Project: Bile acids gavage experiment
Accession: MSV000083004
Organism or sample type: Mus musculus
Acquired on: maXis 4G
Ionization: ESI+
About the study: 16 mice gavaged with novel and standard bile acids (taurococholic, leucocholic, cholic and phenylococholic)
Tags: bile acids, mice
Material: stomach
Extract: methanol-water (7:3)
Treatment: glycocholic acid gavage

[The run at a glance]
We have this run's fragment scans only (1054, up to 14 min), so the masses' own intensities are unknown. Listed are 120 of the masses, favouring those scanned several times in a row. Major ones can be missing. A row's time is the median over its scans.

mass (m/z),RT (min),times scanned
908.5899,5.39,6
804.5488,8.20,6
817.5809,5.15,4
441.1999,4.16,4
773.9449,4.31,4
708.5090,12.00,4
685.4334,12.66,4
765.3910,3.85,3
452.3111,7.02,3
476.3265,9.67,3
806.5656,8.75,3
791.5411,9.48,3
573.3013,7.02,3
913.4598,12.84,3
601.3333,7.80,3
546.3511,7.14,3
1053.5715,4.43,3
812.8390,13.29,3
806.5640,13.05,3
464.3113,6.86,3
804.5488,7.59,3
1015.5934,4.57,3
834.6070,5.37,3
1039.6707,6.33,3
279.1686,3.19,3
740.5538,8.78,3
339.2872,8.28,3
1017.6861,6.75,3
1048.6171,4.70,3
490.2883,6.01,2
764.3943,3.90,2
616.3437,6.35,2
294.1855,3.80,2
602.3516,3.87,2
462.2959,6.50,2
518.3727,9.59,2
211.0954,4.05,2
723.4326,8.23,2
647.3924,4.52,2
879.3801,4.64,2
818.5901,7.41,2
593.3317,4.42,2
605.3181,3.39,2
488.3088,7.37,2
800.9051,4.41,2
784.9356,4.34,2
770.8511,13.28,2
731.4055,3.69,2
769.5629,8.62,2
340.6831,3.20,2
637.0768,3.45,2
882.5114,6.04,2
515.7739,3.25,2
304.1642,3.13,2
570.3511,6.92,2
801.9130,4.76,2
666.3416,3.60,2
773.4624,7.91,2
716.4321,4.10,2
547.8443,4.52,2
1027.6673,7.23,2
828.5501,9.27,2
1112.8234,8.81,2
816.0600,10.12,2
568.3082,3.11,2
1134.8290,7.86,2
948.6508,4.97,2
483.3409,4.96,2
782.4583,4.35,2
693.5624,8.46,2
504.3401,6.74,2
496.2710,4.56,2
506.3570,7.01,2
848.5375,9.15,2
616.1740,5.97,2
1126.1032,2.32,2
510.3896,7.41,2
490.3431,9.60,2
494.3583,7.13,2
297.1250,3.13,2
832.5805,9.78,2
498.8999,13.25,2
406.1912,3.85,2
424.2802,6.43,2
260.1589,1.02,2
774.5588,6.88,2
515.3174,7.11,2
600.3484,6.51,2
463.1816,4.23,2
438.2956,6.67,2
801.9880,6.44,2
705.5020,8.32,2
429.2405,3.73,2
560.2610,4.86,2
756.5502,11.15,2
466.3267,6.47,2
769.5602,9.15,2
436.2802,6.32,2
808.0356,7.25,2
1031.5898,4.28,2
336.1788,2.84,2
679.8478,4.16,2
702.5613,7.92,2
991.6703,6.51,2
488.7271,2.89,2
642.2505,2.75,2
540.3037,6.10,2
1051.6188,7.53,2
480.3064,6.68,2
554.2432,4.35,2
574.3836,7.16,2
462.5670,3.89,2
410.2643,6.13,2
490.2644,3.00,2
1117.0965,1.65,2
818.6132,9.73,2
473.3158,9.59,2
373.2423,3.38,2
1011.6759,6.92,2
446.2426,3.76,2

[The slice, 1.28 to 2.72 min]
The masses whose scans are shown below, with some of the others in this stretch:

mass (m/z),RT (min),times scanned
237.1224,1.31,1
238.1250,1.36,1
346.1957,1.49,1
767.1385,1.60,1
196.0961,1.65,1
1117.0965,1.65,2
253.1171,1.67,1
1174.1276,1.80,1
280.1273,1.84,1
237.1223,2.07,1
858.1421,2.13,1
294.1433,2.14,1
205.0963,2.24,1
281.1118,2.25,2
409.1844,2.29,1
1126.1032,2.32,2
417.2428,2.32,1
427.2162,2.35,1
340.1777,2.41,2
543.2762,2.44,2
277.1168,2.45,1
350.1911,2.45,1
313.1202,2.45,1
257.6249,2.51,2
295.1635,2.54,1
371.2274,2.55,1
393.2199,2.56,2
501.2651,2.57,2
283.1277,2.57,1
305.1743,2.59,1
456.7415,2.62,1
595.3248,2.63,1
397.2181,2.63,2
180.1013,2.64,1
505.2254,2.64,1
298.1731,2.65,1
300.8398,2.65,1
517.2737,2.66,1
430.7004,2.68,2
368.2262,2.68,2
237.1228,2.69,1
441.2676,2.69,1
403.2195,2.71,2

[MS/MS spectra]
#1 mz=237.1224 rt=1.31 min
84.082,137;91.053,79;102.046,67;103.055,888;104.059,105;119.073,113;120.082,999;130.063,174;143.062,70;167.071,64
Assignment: Likely formula C12H16N2O3 ([M+H]+, ion C12H17N2O3+). Likely class: Carboxylic acids and derivatives.

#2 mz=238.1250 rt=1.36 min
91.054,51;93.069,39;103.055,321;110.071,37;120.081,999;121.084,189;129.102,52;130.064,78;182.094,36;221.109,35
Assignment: Low-mass fragments fit 120.081 C8H10N+, 91.054 C7H7+.

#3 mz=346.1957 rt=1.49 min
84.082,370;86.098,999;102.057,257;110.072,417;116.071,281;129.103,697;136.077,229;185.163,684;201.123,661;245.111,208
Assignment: Ion formula probably C15H28N3O6+.

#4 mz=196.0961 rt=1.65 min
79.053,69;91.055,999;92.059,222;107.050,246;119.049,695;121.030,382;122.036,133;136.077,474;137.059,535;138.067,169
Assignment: Ion formula C10H14NO3+; adduct and structure open. This scan alone may not settle the call.

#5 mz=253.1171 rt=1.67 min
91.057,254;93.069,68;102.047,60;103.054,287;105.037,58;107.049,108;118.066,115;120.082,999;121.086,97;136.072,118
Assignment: Tentatively H-Phe-Ser-OH, NC(Cc1ccccc1)C(=O)NC(CO)C(=O)O or a related isomer (C12H16N2O4, [M+H]+).

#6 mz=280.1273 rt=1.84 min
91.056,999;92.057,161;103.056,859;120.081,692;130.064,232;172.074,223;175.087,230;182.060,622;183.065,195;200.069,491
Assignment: Ion formula probably C13H18N3O4+. This scan alone may not settle the call.

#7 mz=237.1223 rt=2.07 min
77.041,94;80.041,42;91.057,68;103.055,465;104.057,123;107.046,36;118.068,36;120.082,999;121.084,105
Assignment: Ion formula C12H17N2O3+; adduct and structure open.

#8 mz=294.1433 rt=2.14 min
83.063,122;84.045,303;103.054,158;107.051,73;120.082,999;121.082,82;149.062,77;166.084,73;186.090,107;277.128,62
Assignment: Likely formula C14H19N3O4 ([M+H]+, ion C14H20N3O4+). This scan alone may not settle the call.
Structure candidates for C14H19N3O4 [M+H]+, most likely first:
Gln-Phe, NC(=O)CCC(N)C(=O)NC(Cc1ccccc1)C(=O)O: 0.38
something else: 0.62

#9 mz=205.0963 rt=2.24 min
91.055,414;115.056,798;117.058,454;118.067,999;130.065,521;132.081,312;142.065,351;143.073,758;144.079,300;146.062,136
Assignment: Ion formula C11H13N2O2+; adduct and structure open. This scan alone may not settle the call.

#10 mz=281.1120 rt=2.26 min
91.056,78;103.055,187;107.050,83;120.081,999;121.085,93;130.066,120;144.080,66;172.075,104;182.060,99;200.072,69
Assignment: [M+H]+ of C13H16N2O5: Asp-Phe, NC(CC(=O)O)C(=O)NC(Cc1ccccc1)C(=O)O, or an isomer much like it.

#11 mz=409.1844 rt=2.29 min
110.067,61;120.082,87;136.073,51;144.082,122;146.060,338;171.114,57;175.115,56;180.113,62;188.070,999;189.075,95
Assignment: Likely formula C22H24N4O4 ([M+H]+, ion C22H25N4O4+).

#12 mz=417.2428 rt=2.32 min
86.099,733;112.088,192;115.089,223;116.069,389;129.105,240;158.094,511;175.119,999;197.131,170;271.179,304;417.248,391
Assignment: Likely formula C17H32N6O6 ([M+H]+, ion C17H33N6O6+).

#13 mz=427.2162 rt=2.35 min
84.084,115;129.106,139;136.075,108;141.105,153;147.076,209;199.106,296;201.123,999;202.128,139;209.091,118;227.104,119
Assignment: Ion formula probably C19H31N4O7+.

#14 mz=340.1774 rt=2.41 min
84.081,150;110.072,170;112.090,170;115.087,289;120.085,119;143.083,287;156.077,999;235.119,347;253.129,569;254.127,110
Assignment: Low-mass fragments fit 115.087 C5H11N2O+, 84.081 C5H10N+.

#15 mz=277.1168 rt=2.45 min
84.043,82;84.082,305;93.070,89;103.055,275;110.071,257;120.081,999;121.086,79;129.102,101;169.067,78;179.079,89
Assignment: Likely formula C14H16N2O4 ([M+H]+, ion C14H17N2O4+).

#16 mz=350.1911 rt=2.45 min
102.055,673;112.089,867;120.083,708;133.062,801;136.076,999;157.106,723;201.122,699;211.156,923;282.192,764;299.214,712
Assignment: Low-mass fragments fit 136.076 C8H10NO+, 102.055 C4H8NO2+.

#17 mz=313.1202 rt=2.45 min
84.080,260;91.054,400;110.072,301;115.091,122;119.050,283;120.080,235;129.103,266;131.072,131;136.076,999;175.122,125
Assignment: Ion formula probably C14H21N2O4S+. Likely class: Carboxylic acids and derivatives.

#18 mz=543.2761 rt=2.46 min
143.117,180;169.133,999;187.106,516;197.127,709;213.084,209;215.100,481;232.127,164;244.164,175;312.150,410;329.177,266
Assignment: Likely formula C23H38N6O9 ([M+H]+, ion C23H39N6O9+).
Structure candidates for C23H38N6O9 [M+H]+, most likely first:
CC(C)C(N)C(=O)NC(CC(=O)O)C(=O)N1CCCC1C(=O)NC(C(=O)NC(CC(N)=O)C(=O)O)C(C)C (in silico): 0.10
something else: 0.90

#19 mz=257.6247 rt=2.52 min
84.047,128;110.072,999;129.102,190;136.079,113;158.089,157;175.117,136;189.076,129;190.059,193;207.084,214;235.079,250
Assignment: Not annotated.

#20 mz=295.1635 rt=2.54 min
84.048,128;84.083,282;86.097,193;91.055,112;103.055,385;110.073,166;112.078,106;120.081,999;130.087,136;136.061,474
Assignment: Ion formula probably C15H23N2O4+.
Structure candidates for C15H22N2O4 [M+H]+, most likely first:
H-Leu-Tyr-OH, CC(C)CC(N)C(=O)NC(Cc1ccc(O)cc1)C(=O)O: 0.07
2-(6-aminohexanoylamino)-3-(4-hydroxyphenyl)propanoic acid, NCCCCCC(=O)NC(Cc1ccc(O)cc1)C(=O)O: 0.05
something else: 0.88

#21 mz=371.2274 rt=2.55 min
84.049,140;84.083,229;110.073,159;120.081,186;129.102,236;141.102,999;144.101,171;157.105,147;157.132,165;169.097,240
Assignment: Ion formula probably C17H31N4O5+.

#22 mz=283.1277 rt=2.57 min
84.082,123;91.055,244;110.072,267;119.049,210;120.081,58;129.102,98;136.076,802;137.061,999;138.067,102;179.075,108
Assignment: Likely formula C13H18N2O5 ([M+H]+, ion C13H19N2O5+).
Structure candidates for C13H18N2O5 [M+H]+, most likely first:
NC(CCC(=O)NCCc1ccc(O)c(O)c1)C(=O)O: 0.06
tyrosylthreonine, CC(O)C(NC(=O)C(N)Cc1ccc(O)cc1)C(=O)O: 0.05
something else: 0.89

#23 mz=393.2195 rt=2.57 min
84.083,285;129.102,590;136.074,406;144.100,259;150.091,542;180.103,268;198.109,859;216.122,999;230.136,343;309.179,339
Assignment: Ion formula probably C17H33N2O8+. This scan alone may not settle the call.

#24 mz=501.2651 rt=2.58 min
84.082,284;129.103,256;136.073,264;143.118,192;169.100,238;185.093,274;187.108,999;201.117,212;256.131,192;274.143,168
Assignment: Low-mass fragments fit 129.103 C6H13N2O+.

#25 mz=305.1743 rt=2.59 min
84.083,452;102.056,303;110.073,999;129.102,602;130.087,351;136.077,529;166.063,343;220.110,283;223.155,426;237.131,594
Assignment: Low-mass fragments fit 130.087 C6H12NO2+, 129.102 C6H13N2O+.

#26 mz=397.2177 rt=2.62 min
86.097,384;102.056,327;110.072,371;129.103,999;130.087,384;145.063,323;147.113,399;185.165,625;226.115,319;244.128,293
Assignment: Low-mass fragments fit 147.113 C6H15N2O2+, 130.087 C6H12NO2+, 129.103 C6H13N2O+, 86.097 C5H12N+.

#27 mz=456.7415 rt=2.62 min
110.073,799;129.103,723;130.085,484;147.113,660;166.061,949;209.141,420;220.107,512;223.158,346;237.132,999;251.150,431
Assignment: Low-mass fragments fit 129.103 C6H13N2O+.

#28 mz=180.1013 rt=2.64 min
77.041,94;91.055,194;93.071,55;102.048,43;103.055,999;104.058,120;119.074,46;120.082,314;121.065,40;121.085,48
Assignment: Ion formula probably C10H14NO2+. May be an in-source fragment.

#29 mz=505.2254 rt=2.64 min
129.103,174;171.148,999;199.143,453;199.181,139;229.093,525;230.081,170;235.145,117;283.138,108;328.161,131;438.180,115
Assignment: Low-mass fragments fit 129.103 C6H13N2O+.

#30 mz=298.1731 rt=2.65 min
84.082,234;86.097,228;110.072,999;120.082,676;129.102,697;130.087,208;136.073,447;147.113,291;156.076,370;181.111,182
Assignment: Low-mass fragments fit 147.113 C6H15N2O2+, 130.087 C6H12NO2+, 86.097 C5H12N+.

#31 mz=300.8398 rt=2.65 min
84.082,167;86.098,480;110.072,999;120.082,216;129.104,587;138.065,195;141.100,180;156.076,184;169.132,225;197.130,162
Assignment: Unknown.

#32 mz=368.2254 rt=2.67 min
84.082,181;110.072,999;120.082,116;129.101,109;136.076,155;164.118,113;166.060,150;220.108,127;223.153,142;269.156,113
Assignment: Ion formula probably C17H30N5O4+. This scan alone may not settle the call.
Structure candidates for C17H29N5O4 [M+H]+, most likely first:
CCC(C)C(NC(=O)C(N)Cc1cnc[nH]1)C(=O)NC(C(=O)O)C(C)C: 0.10
CC(C)CC(NC(=O)C(Cc1cnc[nH]1)NC(=O)C(N)C(C)C)C(=O)O: 0.04
CC(C)CC(NC(=O)C(NC(=O)C(N)Cc1cnc[nH]1)C(C)C)C(=O)O: 0.04
something else: 0.82

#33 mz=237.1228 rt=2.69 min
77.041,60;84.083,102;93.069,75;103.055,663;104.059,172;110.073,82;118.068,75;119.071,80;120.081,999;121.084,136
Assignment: Likely formula C12H16N2O3 ([M+H]+, ion C12H17N2O3+).

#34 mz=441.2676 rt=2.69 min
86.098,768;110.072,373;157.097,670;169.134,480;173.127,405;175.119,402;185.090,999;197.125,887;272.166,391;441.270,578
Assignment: Low-mass fragments fit 157.097 C7H13N2O2+.

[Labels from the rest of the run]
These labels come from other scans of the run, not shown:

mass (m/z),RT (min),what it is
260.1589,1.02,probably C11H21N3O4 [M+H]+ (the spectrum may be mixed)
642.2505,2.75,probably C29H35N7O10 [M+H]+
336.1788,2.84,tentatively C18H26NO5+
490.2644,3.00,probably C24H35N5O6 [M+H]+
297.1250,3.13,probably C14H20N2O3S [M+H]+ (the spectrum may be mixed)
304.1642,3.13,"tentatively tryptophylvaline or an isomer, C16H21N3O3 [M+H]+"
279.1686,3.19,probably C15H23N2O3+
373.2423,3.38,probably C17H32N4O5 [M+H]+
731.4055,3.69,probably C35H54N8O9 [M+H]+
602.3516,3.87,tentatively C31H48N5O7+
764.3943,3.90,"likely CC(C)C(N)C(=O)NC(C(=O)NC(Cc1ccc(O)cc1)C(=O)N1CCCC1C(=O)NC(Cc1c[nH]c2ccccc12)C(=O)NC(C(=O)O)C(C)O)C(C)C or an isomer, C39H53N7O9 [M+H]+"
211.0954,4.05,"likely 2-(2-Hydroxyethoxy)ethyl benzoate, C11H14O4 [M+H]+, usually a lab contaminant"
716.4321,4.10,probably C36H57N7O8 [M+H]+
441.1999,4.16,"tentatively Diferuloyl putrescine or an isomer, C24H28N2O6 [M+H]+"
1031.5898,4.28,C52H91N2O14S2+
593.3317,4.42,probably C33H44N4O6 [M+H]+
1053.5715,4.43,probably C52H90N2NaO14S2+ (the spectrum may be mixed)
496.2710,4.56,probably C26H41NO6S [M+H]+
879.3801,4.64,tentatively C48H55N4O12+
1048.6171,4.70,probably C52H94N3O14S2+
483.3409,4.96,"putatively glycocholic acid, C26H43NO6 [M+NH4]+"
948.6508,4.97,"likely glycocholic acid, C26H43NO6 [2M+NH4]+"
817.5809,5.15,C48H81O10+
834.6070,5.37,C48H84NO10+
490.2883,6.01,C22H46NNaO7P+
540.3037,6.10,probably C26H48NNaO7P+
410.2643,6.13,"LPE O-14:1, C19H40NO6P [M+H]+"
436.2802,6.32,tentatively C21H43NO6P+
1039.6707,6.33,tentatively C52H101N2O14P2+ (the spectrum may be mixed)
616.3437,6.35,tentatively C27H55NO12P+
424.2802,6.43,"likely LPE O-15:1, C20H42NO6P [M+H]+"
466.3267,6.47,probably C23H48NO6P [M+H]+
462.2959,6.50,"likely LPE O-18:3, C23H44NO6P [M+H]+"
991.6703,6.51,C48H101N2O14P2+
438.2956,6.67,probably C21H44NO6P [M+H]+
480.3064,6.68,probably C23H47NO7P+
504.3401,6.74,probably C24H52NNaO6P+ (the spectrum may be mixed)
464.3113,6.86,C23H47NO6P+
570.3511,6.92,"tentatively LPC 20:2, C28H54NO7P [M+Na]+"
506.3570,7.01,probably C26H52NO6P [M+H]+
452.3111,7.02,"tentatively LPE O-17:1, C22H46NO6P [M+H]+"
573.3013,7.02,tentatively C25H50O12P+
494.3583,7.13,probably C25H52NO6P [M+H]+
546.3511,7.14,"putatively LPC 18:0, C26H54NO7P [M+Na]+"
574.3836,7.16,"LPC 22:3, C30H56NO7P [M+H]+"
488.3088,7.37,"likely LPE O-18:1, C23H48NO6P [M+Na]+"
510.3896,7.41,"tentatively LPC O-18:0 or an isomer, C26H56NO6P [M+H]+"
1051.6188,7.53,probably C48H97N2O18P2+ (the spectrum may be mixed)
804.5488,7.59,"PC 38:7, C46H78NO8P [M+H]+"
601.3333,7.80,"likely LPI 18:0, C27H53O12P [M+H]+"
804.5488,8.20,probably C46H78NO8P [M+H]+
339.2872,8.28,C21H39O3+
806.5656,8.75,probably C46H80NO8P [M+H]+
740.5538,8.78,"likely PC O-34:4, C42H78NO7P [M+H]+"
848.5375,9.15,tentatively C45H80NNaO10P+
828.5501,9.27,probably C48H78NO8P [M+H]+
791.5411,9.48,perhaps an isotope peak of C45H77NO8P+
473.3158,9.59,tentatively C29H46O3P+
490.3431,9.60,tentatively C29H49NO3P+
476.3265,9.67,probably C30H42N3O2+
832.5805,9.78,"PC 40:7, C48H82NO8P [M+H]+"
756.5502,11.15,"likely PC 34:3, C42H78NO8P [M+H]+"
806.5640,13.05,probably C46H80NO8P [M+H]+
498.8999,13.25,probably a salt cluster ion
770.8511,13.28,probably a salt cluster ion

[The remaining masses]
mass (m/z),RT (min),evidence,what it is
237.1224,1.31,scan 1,probably C12H16N2O3 [M+H]+
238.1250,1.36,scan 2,unknown
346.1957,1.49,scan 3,tentatively C15H28N3O6+
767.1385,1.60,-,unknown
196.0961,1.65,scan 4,probably C10H14NO3+
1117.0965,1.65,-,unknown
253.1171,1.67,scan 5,"tentatively H-Phe-Ser-OH or an isomer, C12H16N2O4 [M+H]+"
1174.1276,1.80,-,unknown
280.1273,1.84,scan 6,tentatively C13H18N3O4+
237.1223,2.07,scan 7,probably C12H17N2O3+
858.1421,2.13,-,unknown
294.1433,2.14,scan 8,probably C14H19N3O4 [M+H]+
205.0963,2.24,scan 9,probably C11H13N2O2+
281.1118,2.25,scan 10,"Asp-Phe or an isomer, C13H16N2O5 [M+H]+"
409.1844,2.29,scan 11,probably C22H24N4O4 [M+H]+
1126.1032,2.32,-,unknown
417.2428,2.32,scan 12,probably C17H32N6O6 [M+H]+
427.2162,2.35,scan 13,tentatively C19H31N4O7+
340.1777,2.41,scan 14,unknown
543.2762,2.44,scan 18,probably C23H38N6O9 [M+H]+
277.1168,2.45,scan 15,probably C14H16N2O4 [M+H]+
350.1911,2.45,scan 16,unknown
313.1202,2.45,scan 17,tentatively C14H21N2O4S+
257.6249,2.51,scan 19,unknown
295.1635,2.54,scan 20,tentatively C15H23N2O4+
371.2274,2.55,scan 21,tentatively C17H31N4O5+
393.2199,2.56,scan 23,tentatively C17H33N2O8+
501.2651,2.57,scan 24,unknown
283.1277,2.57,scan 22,probably C13H18N2O5 [M+H]+
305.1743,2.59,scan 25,unknown
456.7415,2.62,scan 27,unknown
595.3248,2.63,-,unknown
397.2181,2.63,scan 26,unknown
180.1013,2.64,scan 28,tentatively C10H14NO2+
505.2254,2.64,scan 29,unknown
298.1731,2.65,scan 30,unknown
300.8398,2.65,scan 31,unknown
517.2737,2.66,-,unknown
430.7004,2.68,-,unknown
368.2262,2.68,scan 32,tentatively C17H30N5O4+
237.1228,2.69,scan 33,probably C12H16N2O3 [M+H]+
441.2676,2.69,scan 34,unknown
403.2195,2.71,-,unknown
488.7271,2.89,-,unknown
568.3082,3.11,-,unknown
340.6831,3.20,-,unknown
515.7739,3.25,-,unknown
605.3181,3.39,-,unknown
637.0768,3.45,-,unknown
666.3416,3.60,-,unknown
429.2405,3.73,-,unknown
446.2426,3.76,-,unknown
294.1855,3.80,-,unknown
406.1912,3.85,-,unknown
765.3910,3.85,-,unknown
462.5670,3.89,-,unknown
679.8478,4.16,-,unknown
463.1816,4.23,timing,probably [M+Na]+ of the molecule that gives 441.1999 (tentatively Diferuloyl putrescine or an isomer)
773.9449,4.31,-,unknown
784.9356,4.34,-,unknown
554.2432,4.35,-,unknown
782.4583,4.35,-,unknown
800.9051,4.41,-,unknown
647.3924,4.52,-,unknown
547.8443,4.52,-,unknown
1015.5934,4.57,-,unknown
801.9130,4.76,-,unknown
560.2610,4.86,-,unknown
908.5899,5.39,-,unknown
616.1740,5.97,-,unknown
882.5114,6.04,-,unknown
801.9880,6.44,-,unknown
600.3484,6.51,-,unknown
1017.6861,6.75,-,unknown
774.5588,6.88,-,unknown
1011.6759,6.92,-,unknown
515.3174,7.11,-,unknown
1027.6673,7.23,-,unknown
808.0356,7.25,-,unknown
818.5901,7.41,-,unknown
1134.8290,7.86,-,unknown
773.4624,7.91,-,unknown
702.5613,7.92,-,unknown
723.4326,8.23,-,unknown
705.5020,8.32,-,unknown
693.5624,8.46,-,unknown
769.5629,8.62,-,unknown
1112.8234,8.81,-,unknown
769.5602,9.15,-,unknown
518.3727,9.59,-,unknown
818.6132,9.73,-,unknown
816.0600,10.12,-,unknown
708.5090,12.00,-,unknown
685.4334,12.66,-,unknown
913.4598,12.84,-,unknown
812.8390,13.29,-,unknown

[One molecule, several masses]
- At 4.16 min, 2 masses probably come from one molecule, tentatively Diferuloyl putrescine or an isomer (C24H28N2O6): 441.1999 [M+H]+ and 463.1816 [M+Na]+.